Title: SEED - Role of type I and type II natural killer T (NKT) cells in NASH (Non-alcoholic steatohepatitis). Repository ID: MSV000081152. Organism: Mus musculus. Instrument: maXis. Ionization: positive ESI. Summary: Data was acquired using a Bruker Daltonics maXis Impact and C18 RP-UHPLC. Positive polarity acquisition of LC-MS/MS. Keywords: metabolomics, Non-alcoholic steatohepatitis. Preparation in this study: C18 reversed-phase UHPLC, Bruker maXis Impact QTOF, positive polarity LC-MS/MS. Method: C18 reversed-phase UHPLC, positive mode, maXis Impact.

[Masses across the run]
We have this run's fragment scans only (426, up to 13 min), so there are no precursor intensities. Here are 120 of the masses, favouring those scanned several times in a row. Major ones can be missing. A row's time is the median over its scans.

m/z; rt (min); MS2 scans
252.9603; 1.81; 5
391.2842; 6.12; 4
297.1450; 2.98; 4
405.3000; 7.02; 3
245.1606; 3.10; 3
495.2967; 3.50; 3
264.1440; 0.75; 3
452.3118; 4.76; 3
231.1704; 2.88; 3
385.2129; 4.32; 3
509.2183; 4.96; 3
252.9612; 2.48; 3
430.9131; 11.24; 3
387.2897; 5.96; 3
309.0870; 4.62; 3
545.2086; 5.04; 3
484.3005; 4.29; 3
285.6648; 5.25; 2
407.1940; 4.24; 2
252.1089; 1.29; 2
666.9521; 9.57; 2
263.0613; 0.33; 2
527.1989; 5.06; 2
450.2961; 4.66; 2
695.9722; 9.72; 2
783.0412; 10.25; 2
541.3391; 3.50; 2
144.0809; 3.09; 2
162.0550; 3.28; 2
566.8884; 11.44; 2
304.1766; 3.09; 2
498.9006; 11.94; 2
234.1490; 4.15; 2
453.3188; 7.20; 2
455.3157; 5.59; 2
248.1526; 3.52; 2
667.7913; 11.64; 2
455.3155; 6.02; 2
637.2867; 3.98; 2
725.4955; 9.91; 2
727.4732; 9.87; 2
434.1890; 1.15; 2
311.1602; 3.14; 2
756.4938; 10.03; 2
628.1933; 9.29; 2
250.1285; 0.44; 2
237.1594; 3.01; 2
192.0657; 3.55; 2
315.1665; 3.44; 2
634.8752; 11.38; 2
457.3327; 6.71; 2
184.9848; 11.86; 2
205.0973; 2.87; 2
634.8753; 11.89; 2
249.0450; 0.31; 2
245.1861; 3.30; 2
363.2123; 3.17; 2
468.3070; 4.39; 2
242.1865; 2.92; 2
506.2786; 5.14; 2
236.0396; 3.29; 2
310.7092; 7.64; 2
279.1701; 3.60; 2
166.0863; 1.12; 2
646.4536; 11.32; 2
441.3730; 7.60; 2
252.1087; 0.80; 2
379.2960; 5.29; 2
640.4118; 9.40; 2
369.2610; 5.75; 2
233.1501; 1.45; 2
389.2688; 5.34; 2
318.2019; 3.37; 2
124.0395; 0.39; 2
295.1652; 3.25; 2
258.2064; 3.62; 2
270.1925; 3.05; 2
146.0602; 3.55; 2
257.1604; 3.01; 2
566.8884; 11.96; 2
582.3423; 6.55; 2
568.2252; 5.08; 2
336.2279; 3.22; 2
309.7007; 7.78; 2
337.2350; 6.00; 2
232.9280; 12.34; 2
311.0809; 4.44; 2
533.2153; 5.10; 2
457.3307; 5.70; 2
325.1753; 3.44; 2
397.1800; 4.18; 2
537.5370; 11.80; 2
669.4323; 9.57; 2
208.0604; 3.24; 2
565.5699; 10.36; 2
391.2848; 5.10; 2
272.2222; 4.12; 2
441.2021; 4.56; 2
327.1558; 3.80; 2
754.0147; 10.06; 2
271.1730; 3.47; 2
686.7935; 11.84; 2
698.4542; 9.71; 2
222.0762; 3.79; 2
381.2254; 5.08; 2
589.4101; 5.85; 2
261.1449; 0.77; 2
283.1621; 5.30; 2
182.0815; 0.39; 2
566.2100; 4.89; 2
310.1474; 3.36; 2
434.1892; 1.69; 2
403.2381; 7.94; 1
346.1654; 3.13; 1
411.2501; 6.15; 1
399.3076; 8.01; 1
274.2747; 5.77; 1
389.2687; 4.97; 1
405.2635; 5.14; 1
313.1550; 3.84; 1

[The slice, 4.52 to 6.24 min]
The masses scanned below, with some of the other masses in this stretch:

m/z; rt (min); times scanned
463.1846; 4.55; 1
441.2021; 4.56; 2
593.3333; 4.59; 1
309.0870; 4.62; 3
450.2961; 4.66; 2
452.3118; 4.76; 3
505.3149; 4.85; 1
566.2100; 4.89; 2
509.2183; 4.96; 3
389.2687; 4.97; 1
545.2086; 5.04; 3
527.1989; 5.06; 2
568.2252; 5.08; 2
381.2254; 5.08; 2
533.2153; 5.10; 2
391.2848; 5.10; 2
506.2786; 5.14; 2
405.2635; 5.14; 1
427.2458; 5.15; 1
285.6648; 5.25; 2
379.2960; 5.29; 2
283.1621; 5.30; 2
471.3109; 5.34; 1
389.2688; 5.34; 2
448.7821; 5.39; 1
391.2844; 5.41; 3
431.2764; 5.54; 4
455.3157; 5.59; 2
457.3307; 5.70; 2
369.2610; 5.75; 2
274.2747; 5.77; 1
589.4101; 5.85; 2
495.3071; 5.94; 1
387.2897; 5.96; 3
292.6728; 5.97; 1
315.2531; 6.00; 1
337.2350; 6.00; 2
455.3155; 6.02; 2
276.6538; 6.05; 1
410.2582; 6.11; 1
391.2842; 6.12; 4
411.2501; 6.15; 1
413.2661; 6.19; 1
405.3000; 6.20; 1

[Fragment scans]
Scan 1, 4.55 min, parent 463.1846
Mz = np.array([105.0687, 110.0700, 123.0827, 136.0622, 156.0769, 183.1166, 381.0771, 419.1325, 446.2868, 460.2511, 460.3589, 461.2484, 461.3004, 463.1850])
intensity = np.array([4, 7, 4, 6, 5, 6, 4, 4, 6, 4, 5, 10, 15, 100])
Ion formula C24H28N2NaO6+; adduct and structure open. This ion alone may not settle the call.

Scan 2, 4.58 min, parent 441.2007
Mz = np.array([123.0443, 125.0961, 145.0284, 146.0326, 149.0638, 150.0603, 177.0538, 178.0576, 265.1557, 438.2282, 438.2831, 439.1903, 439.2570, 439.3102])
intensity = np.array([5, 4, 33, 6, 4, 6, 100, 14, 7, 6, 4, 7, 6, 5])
[M+H]+ of C24H28N2O6, probably Diferuloyl putrescine, COc1cc(C=CC(=O)NCCCCNC(=O)C=Cc2ccc(O)c(OC)c2)ccc1O. Estimated probability 0.73. Class: Cinnamic acids and derivatives. A better scan would help confirm this.
Ranked candidates for C24H28N2O6 [M+H]+:
Diferuloyl putrescine, COc1cc(C=CC(=O)NCCCCNC(=O)C=Cc2ccc(O)c(OC)c2)ccc1O 73%
not listed 27%
Fragment ions:
123.0443 = C7H7O2+ (piece *c1ccc(O)c(OC)c1)
145.0284 = C9H5O2+
177.0538 = C10H9O3+ feruloyl acylium
265.1557 = C14H21N2O3+ (piece *NCCCCNC(=O)C=Cc1ccc(O)c(OC)c1)

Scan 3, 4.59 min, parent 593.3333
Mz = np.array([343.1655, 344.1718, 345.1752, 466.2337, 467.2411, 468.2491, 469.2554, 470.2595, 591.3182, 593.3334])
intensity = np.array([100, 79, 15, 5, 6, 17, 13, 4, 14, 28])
Likely formula C33H44N4O6 ([M+H]+, ion C33H45N4O6+).

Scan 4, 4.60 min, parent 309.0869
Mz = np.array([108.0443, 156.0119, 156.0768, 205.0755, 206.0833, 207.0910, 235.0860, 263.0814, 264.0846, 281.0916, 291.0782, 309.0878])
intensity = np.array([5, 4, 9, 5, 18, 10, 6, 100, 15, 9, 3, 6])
[M+H]+ of C17H12N2O4, probably Flazin, O=C(O)c1cc2c([nH]c3ccccc32)c(-c2ccc(CO)o2)n1. Estimated probability 0.81. Class: Harmala alkaloids.
Ranked candidates for C17H12N2O4 [M+H]+:
Flazin, O=C(O)c1cc2c([nH]c3ccccc32)c(-c2ccc(CO)o2)n1 81%
not listed 19%
Fragment ions:
108.0443 = C6H6NO+
205.0755 = C14H9N2+
206.0833 = C14H10N2+•
207.0910 = C14H11N2+
235.0860 = C15H11N2O+ (loss of C2H2O3)
263.0814 = C16H11N2O2+ (loss of CH2O2)
281.0916 = C16H13N2O3+ (loss of CO)
309.0878 = C17H13N2O4+ (precursor)

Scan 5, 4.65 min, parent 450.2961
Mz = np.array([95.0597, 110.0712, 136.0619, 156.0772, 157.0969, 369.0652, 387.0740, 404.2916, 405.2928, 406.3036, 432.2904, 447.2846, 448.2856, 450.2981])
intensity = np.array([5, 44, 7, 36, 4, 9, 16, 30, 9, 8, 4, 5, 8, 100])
Likely formula C24H39N3O5 ([M+H]+, ion C24H40N3O5+). Estimated probability 0.78. Class: Carboxylic acids and derivatives.
Fragment ions:
95.0597 = C5H7N2+
110.0712 = C5H8N3+
156.0772 = C6H10N3O2+
157.0969 = C7H13N2O2+
404.2916 = C23H38N3O3+ (loss of CH2O2)
450.2981 = C24H40N3O5+ (precursor)

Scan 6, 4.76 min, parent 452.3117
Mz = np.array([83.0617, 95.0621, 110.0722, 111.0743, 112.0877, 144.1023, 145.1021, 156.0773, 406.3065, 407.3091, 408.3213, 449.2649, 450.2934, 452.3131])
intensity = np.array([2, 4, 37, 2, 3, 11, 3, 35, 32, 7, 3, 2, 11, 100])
Likely formula C24H41N3O5 ([M+H]+, ion C24H42N3O5+). Estimated probability 0.91. Class: Carboxylic acids and derivatives.
Ranked candidates for C24H41N3O5 [M+H]+:
O=C(O)CCCCCCCCCCCCCCCCC(=O)NC(Cc1cnc[nH]1)C(=O)O (in silico) 12%
O=C(CCCCCCCC1OC1CCCCCCCCO)NC(Cc1cnc[nH]1)C(=O)O (in silico) 4%
not listed 84%
Fragment ions:
110.0722 = C5H8N3+
112.0877 = C5H10N3+
144.1023 = C7H14NO2+
145.1021 = C11H13+
156.0773 = C6H10N3O2+
406.3065 = C23H40N3O3+ (loss of CH2O2)
408.3213 = C23H42N3O3+ (loss of CO2)
452.3131 = C24H42N3O5+ (precursor)

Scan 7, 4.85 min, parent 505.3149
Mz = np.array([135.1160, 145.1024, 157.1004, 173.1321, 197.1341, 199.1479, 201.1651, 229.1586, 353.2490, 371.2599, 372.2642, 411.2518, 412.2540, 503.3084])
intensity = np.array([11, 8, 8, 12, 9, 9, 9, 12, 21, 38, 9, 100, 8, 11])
Small ions: 173.1321 C13H17+.

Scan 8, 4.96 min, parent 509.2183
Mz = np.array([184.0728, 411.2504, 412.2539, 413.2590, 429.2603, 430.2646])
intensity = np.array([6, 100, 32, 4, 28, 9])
Likely formula C24H38O8S ([M+Na]+, ion C24H38NaO8S+). Estimated probability 0.99. Class: Steroids and steroid derivatives.
Ranked candidates for C24H38O8S [M+Na]+:
CC(CCC(=O)O)C1CCC2C3C(O)CC4CC(OS(=O)(=O)O)CCC4(C)C3CC(=O)C12C (in silico) 13%
CC(CCC(=O)O)C1CCC2C3C(OS(=O)(=O)O)CC4CC(=O)CCC4(C)C3CC(O)C12C 13%
CC(CCC(=O)O)C1CCC2C3C(=O)CC4CC(O)CCC4(C)C3CC(OS(=O)(=O)O)C12C (in silico) 3%
not listed 71%
Fragment ions:
411.2504 = C24H36NaO4+ (loss of H2O4S)
429.2603 = C24H38NaO5+ (loss of SO3)

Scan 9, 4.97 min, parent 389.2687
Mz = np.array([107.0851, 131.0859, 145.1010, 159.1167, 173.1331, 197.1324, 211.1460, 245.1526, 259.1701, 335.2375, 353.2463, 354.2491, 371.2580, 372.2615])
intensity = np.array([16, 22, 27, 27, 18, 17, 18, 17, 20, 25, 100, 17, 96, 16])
Ion formula C24H37O4+; adduct and structure open. Estimated probability 1.00. Class: Steroids and steroid derivatives.
Fragment ions:
107.0851 = C8H11+
131.0859 = C10H11+
145.1010 = C11H13+
159.1167 = C12H15+
173.1331 = C13H17+
197.1324 = C15H17+
259.1701 = C17H23O2+
335.2375 = C24H31O+ (loss of 3 H2O)
371.2580 = C24H35O3+ (loss of H2O)

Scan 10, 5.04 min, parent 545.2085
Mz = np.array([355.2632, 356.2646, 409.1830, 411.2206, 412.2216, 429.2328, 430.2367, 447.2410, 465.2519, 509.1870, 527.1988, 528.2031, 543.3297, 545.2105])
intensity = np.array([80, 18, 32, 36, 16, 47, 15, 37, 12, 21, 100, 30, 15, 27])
Mass differences fit H2O to 527.1988, 2 H2O to 509.1870, SO3 to 465.2519.

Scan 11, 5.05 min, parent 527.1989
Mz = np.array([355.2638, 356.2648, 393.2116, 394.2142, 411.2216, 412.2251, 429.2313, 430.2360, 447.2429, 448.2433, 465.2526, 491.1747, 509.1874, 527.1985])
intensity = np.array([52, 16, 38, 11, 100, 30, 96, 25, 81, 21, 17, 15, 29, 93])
Mass differences fit H2O to 509.1874, SO3 to 447.2429. Ranked ion formulas (unconfirmed): C23H35N4O6S2+ 0.09.

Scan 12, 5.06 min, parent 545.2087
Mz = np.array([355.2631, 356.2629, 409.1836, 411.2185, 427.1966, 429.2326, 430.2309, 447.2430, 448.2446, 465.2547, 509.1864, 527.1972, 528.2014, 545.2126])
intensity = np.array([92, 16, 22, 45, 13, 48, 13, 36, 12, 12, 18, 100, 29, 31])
Mass differences fit H2O to 527.1972, 2 H2O to 509.1864.

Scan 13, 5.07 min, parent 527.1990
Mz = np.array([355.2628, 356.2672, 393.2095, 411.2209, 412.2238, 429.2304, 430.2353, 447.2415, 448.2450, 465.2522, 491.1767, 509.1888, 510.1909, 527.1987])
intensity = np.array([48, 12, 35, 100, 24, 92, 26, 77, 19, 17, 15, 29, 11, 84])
Mass differences fit H2O to 509.1888, 2 H2O to 491.1767, SO3 to 447.2415. Ranked ion formulas (unconfirmed): C23H35N4O6S2+ 0.09.

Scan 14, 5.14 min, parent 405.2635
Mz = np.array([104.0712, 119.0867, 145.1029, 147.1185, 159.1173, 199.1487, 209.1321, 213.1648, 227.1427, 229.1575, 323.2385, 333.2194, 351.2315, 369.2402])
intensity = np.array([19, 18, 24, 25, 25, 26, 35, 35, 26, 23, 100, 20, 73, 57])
Likely 3a-7,12-diketo-cholanic-acid, CC(CCC(=O)O)C1CCC2C3C(=O)CC4CC(O)CCC4(C)C3CC(=O)C12C or a close isomer (C24H36O5, [M+H]+). Estimated probability 0.78. Class: Steroids and steroid derivatives. A better scan would help confirm this.
Ranked candidates for C24H36O5 [M+H]+:
3a-7,12-diketo-cholanic-acid, CC(CCC(=O)O)C1CCC2C3C(=O)CC4CC(O)CCC4(C)C3CC(=O)C12C 41%
CC(CCC(=O)O)C1CC(=O)C2=C3CCC4CC(O)CCC4(C)C3CC(O)C21C 5%
CC12CCC(O)CC1CC(=O)C1(C)C2CC(=O)C2(C)C(CCCC(=O)O)CCC21 4%
3alpha-Hydroxy-11,12-dioxo-5beta-cholan-24-oic Acid, CC(CCC(=O)O)C1CCC2C3CCC4CC(O)CCC4(C)C3C(=O)C(=O)C12C 4%
2beta,3beta-Dihydroxy-6-oxo-5alpha-chol-7-en-24-oic acid, CC(CCC(=O)O)C1CCC2C3=CC(=O)C4CC(O)C(O)CC4(C)C3CCC21C 3%
not listed 43%
Fragment ions:
159.1173 = C12H15+
199.1487 = C15H19+
209.1321 = C16H17+
213.1648 = C16H21+
227.1427 = C16H19O+
323.2385 = C23H31O+
351.2315 = C24H31O2+ (loss of 3 H2O)

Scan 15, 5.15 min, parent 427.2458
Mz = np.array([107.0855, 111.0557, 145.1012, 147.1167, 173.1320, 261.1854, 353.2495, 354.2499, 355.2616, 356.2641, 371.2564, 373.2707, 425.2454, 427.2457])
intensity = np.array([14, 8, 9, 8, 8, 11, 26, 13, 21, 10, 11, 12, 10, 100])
Comes out with scan 14, and the two masses fit one molecule, C24H36O5, as [M+H]+ there and [M+Na]+ here. So this ion is probably C24H36NaO5+.
Fragment ions:
107.0855 = C8H11+
145.1012 = C11H13+
147.1167 = C11H15+
173.1320 = C13H17+
261.1854 = C17H25O2+
355.2616 = C22H36NaO2+ (loss of C2O3)
371.2564 = C22H36NaO3+ (loss of C2O2)
427.2457 = C24H36NaO5+ (precursor)

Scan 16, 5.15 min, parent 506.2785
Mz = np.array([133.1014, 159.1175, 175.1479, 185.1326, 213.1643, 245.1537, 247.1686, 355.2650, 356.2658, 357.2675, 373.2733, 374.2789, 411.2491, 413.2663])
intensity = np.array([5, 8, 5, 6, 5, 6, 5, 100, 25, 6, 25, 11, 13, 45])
Small ions: 159.1175 C12H15+, 133.1014 C10H13+.

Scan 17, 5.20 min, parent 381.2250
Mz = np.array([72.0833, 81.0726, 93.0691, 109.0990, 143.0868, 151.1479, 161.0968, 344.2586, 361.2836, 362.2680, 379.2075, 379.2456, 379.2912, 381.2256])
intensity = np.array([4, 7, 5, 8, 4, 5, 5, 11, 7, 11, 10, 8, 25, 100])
Small ions: 151.1479 C11H19+.

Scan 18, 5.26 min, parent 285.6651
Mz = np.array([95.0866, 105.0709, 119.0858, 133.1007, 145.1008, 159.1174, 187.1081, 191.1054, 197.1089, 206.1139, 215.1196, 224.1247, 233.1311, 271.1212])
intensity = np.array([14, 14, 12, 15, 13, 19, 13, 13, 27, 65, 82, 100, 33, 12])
No confident match or formula.

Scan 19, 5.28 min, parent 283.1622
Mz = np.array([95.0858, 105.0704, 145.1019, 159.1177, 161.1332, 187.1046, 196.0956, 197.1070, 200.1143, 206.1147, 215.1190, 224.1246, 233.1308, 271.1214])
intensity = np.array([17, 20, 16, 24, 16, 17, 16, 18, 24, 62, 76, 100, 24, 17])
Small ions: 95.0858 C7H11+.

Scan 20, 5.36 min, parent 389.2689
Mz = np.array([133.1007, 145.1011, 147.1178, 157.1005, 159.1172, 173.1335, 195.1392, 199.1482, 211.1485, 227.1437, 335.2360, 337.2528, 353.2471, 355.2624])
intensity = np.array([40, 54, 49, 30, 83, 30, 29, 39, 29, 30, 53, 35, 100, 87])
Ion formula C24H37O4+; adduct and structure open. Estimated probability 1.00. Class: Steroids and steroid derivatives.
Ranked candidates:
3,12-Diketocholanic acid, CC(CCC(=O)O)C1CCC2C3CCC4CC(=O)CCC4(C)C3CC(=O)C12C as [M+H]+ 27%
CC(CCC(=O)O)C1CCC2C3C(=O)C(O)C4CC(O)CCC4(C)C3CCC12C as [M+H-H2O]+ 6%
7-Ketodeoxycholic acid, CC(CCC(=O)O)C1CCC2C3C(=O)CC4CC(O)CCC4(C)C3CC(O)C12C as [M+H-H2O]+ 4%
3,7-Diketocholanic acid, CC(CCC(=O)O)C1CCC2C3C(=O)CC4CC(=O)CCC4(C)C3CCC12C as [M+H]+ 3%
CC(CCC(=O)O)C1CCC2C3C(=O)CC4CC(O)CCC4(C)C3C(O)CC12C as [M+H-H2O]+ 3%
not listed 57%
Fragment ions:
133.1007 = C10H13+
145.1011 = C11H13+
147.1178 = C11H15+
157.1005 = C12H13+
159.1172 = C12H15+
173.1335 = C13H17+
195.1392 = C12H19O2+
199.1482 = C15H19+
211.1485 = C16H19+
227.1437 = C16H19O+
335.2360 = C24H31O+ (loss of 3 H2O)
353.2471 = C24H33O2+ (loss of 2 H2O)

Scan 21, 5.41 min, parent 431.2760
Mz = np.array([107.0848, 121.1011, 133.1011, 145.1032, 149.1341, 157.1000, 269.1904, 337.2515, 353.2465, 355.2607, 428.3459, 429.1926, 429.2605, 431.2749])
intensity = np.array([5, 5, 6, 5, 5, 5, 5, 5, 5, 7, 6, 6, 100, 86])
Ion formula C24H40NaO5+; adduct and structure open. A better scan would help confirm this.

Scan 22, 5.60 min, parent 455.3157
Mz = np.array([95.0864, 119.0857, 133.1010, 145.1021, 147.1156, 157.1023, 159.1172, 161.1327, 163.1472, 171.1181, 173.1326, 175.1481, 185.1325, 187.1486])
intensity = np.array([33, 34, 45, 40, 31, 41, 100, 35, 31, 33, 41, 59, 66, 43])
Ion formula C29H43O4+; adduct and structure open. Estimated probability 0.99.
Fragment ions:
95.0864 = C7H11+
119.0857 = C9H11+
133.1010 = C10H13+
145.1021 = C11H13+
157.1023 = C12H13+
159.1172 = C12H15+
161.1327 = C12H17+
173.1326 = C13H17+
175.1481 = C13H19+
185.1325 = C14H17+
187.1486 = C14H19+

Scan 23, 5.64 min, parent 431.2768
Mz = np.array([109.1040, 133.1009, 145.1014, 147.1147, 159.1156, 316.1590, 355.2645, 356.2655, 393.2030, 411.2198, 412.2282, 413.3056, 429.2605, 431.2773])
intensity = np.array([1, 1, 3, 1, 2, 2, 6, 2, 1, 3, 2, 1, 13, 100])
Ion formula C24H40NaO5+; adduct and structure open.

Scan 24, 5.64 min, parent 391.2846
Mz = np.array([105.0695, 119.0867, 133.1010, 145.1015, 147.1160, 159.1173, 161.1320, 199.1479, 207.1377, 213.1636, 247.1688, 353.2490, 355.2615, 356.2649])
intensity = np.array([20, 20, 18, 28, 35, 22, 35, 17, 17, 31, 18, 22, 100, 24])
Likely formula C24H38O4 ([M+H]+, ion C24H39O4+). Estimated probability 0.78. Class: Steroids and steroid derivatives.
Ranked candidates:
CC(CCC(=O)O)C1CCC2C3CC(=O)C4CC(O)CCC4(C)C3CCC12C as [M+H]+ 16%
3beta,7beta-Dihydroxychol-5-en-24-oic Acid, CC(CCC(=O)O)C1CCC2C3C(O)C=C4CC(O)CCC4(C)C3CCC12C as [M+H]+ 6%
Muricholic acid, CC(CCC(=O)O)C1CCC2C3C(O)C(O)C4CC(O)CCC4(C)C3CCC12C as [M+H-H2O]+ 4%
12alpha-hydroxy-3-oxo-5beta-cholan-24-oate, CC(CCC(=O)O)C1CCC2C3CCC4CC(=O)CCC4(C)C3CC(O)C12C as [M+H]+ 4%
not listed 70%
Fragment ions:
105.0695 = C8H9+
133.1010 = C10H13+
145.1015 = C11H13+
147.1160 = C11H15+
159.1173 = C12H15+
161.1320 = C12H17+
199.1479 = C15H19+
207.1377 = C13H19O2+
213.1636 = C16H21+
247.1688 = C16H23O2+

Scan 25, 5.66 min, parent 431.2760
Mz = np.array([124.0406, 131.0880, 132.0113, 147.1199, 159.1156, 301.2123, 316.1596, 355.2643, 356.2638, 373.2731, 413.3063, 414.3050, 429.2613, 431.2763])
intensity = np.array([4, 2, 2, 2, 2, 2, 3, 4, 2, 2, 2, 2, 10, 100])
Best ion formula, uncertain: C24H40NaO5+.

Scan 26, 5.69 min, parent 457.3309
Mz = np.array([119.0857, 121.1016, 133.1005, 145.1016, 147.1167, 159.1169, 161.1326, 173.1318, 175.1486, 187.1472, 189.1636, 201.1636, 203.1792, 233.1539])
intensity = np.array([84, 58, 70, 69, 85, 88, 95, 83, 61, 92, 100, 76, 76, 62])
Likely formula C29H44O4 ([M+H]+, ion C29H45O4+). Estimated probability 0.82.
Ranked candidates for C29H44O4 [M+H]+:
30-Norhederagenin, C=C1CCC2(C(=O)O)CCC3(C)C(=CCC4C5(C)CCC(O)C(C)(CO)C5CCC43C)C2C1 18%
CC1CCCC2(C(=O)O)CCC3(C)C(=CCC4C5(C)CC(O)C(=O)C(C)(C)C5CCC43C)C12 4%
not listed 78%
Fragment ions:
119.0857 = C9H11+
121.1016 = C9H13+
133.1005 = C10H13+
145.1016 = C11H13+
147.1167 = C11H15+
159.1169 = C12H15+
161.1326 = C12H17+
173.1318 = C13H17+
175.1486 = C13H19+
189.1636 = C14H21+
201.1636 = C15H21+
203.1792 = C15H23+
233.1539 = C15H21O2+

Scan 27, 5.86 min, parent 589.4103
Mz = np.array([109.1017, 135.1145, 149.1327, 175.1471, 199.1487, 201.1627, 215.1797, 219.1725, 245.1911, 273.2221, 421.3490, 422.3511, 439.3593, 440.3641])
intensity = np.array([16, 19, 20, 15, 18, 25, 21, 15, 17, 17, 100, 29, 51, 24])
Likely formula C35H56O7 ([M+H]+, ion C35H57O7+). Estimated probability 0.76.
Fragment ions:
109.1017 = C8H13+
149.1327 = C11H17+
199.1487 = C15H19+
215.1797 = C16H23+
245.1911 = C17H25O+
273.2221 = C19H29O+
439.3593 = C30H47O2+

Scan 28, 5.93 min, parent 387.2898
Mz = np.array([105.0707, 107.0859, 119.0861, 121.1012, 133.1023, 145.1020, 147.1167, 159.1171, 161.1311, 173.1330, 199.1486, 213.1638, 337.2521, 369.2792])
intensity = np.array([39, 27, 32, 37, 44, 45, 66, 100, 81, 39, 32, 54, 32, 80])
Likely COC(=O)CCC(C)C1CCC2C3C(O)C(O)C4CC(O)CCC4(C)C3CCC12C or a close isomer (C25H42O5, [M+H-2H2O]+). Estimated probability 0.83. Class: Steroids and steroid derivatives.
Ranked candidates:
COC(=O)CCC(C)C1CCC2C3C(O)C(O)C4CC(O)CCC4(C)C3CCC12C as [M+H-2H2O]+ 23%
COC(=O)CCC(C)C1CCC2C3C(O)CC4(O)CC(O)CCC4(C)C3CCC12C as [M+H-2H2O]+ 8%
COC(=O)CCC(C)C1CCC2C3CC(=O)C4CC(O)CCC4(C)C3CCC12C as [M+H-H2O]+ 4%
not listed 65%
Fragment ions:
105.0707 = C8H9+
107.0859 = C8H11+
119.0861 = C9H11+
121.1012 = C9H13+
133.1023 = C10H13+
145.1020 = C11H13+
147.1167 = C11H15+
159.1171 = C12H15+
173.1330 = C13H17+
199.1486 = C15H19+
213.1638 = C16H21+
337.2521 = C24H33O+
369.2792 = C25H37O2+ (loss of H2O)

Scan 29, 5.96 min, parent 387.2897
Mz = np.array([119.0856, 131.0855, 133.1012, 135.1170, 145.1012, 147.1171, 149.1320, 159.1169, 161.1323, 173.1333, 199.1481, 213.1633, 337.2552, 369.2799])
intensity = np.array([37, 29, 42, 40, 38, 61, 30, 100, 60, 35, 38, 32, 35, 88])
Likely COC(=O)CCC(C)C1CCC2C3C(O)C(O)C4CC(O)CCC4(C)C3CCC12C or a close isomer (C25H42O5, [M+H-2H2O]+). Estimated probability 0.83. Class: Steroids and steroid derivatives.
Ranked candidates:
COC(=O)CCC(C)C1CCC2C3C(O)C(O)C4CC(O)CCC4(C)C3CCC12C as [M+H-2H2O]+ 23%
COC(=O)CCC(C)C1CCC2C3C(O)CC4(O)CC(O)CCC4(C)C3CCC12C as [M+H-2H2O]+ 8%
COC(=O)CCC(C)C1CCC2C3CC(=O)C4CC(O)CCC4(C)C3CCC12C as [M+H-H2O]+ 4%
not listed 65%
Fragment ions:
119.0856 = C9H11+
131.0855 = C10H11+
133.1012 = C10H13+
135.1170 = C10H15+
145.1012 = C11H13+
147.1171 = C11H15+
149.1320 = C11H17+
159.1169 = C12H15+
161.1323 = C12H17+
173.1333 = C13H17+
199.1481 = C15H19+
213.1633 = C16H21+
369.2799 = C25H37O2+ (loss of H2O)

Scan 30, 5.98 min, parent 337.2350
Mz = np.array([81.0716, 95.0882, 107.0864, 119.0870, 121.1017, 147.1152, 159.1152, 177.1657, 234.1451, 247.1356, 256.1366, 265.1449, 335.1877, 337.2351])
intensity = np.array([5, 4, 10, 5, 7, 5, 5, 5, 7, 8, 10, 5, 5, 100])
Ion formula C18H34NaO4+; adduct and structure open. This ion alone may not settle the call.

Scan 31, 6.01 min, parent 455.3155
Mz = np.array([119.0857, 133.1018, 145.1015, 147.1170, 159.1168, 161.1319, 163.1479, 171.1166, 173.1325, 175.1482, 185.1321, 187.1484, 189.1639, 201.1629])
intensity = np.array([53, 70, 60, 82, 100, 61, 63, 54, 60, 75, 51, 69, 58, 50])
Ion formula C29H43O4+; adduct and structure open. Estimated probability 0.99.
Fragment ions:
119.0857 = C9H11+
133.1018 = C10H13+
145.1015 = C11H13+
147.1170 = C11H15+
159.1168 = C12H15+
161.1319 = C12H17+
163.1479 = C12H19+
171.1166 = C13H15+
173.1325 = C13H17+
175.1482 = C13H19+
185.1321 = C14H17+
187.1484 = C14H19+
189.1639 = C14H21+

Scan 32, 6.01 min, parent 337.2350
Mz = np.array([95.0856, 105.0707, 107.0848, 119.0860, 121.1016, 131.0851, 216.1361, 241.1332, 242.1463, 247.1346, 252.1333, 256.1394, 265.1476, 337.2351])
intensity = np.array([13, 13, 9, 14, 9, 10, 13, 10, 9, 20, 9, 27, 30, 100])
Ion formula C18H34NaO4+; adduct and structure open. This ion alone may not settle the call.

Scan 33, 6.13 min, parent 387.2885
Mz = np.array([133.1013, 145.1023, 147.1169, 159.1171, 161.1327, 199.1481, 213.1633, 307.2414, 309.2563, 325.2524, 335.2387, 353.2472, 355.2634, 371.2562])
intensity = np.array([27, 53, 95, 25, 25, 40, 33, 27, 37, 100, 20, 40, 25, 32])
Ion formula C25H39O3+; adduct and structure open. Estimated probability 1.00. Class: Steroids and steroid derivatives.
Fragment ions:
133.1013 = C10H13+
145.1023 = C11H13+
147.1169 = C11H15+
159.1171 = C12H15+
161.1327 = C12H17+
199.1481 = C15H19+
213.1633 = C16H21+
307.2414 = C23H31+
325.2524 = C23H33O+ (loss of C2H6O2)
335.2387 = C24H31O+
353.2472 = C24H33O2+
355.2634 = C24H35O2+ (loss of CH4O)

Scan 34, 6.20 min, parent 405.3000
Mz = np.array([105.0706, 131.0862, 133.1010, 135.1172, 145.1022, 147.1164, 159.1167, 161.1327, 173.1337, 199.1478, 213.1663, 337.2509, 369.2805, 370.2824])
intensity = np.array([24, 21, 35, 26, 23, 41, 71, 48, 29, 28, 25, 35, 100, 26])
Ion formula C25H41O4+; adduct and structure open. Estimated probability 1.00. Class: Steroids and steroid derivatives.
Fragment ions:
105.0706 = C8H9+
131.0862 = C10H11+
133.1010 = C10H13+
135.1172 = C10H15+
145.1022 = C11H13+
147.1164 = C11H15+
159.1167 = C12H15+
161.1327 = C12H17+
199.1478 = C15H19+
369.2805 = C25H37O2+ (loss of 2 H2O)

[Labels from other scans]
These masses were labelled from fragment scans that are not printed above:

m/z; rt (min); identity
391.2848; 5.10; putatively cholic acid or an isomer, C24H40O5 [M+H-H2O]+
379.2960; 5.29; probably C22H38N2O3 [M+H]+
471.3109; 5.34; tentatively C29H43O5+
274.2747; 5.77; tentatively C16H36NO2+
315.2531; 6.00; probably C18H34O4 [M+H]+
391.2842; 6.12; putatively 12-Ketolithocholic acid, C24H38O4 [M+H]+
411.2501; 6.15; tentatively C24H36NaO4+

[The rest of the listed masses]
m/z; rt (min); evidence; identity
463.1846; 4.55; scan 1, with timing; probably [M+Na]+ of the molecule that gives 441.2021 (likely Diferuloyl putrescine)
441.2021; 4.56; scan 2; likely Diferuloyl putrescine, C24H28N2O6 [M+H]+
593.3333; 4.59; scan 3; probably C33H44N4O6 [M+H]+
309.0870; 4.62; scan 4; likely Flazin, C17H12N2O4 [M+H]+
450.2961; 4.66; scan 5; probably C24H39N3O5 [M+H]+
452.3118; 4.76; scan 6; probably C24H41N3O5 [M+H]+
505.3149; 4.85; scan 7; unlabelled
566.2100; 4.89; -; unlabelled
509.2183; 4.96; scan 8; probably C24H38O8S [M+Na]+
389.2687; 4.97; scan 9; C24H37O4+
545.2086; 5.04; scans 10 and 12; unlabelled
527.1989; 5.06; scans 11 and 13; unlabelled
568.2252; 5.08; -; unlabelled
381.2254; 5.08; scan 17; unlabelled
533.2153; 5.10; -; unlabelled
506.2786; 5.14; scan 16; unlabelled
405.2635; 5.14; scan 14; likely 3a-7,12-diketo-cholanic-acid or an isomer, C24H36O5 [M+H]+
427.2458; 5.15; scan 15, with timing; probably [M+Na]+ of the molecule that gives 405.2635 (likely 3a-7,12-diketo-cholanic-acid or an isomer)
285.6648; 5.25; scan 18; unlabelled
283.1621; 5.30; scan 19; unlabelled
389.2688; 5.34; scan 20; C24H37O4+
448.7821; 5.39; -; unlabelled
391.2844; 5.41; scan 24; probably C24H38O4 [M+H]+
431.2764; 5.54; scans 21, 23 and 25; probably C24H40NaO5+
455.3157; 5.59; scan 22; C29H43O4+
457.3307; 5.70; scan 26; probably C29H44O4 [M+H]+
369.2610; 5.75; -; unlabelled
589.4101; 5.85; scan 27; probably C35H56O7 [M+H]+
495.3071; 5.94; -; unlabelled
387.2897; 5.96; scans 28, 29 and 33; likely COC(=O)CCC(C)C1CCC2C3C(O)C(O)C4CC(O)CCC4(C)C3CCC12C or an isomer, C25H42O5 [M+H-2H2O]+
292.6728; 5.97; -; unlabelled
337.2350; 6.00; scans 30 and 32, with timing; probably [M+Na]+ of the molecule that gives 315.2531 (C18H34O4)
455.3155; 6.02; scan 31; C29H43O4+
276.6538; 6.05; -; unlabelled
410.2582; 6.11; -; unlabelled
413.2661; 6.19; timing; probably [M+Na]+ of the molecule that gives 391.2842 (putatively 12-Ketolithocholic acid)
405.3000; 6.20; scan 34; C25H41O4+

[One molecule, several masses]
- At 4.56 min, 2 masses probably come from one molecule, likely Diferuloyl putrescine (C24H28N2O6): 441.2021 [M+H]+ and 463.1846 [M+Na]+.
- At 5.14 min, 2 masses probably come from one molecule, likely 3a-7,12-diketo-cholanic-acid or an isomer (C24H36O5): 405.2635 [M+H]+ and 427.2458 [M+Na]+.
- At 6.00 min, 2 masses probably come from one molecule, C18H34O4: 315.2531 [M+H]+ and 337.2350 [M+Na]+.
- At 6.12 min, 2 masses probably come from one molecule, putatively 12-Ketolithocholic acid (C24H38O4): 391.2842 [M+H]+ and 413.2661 [M+Na]+.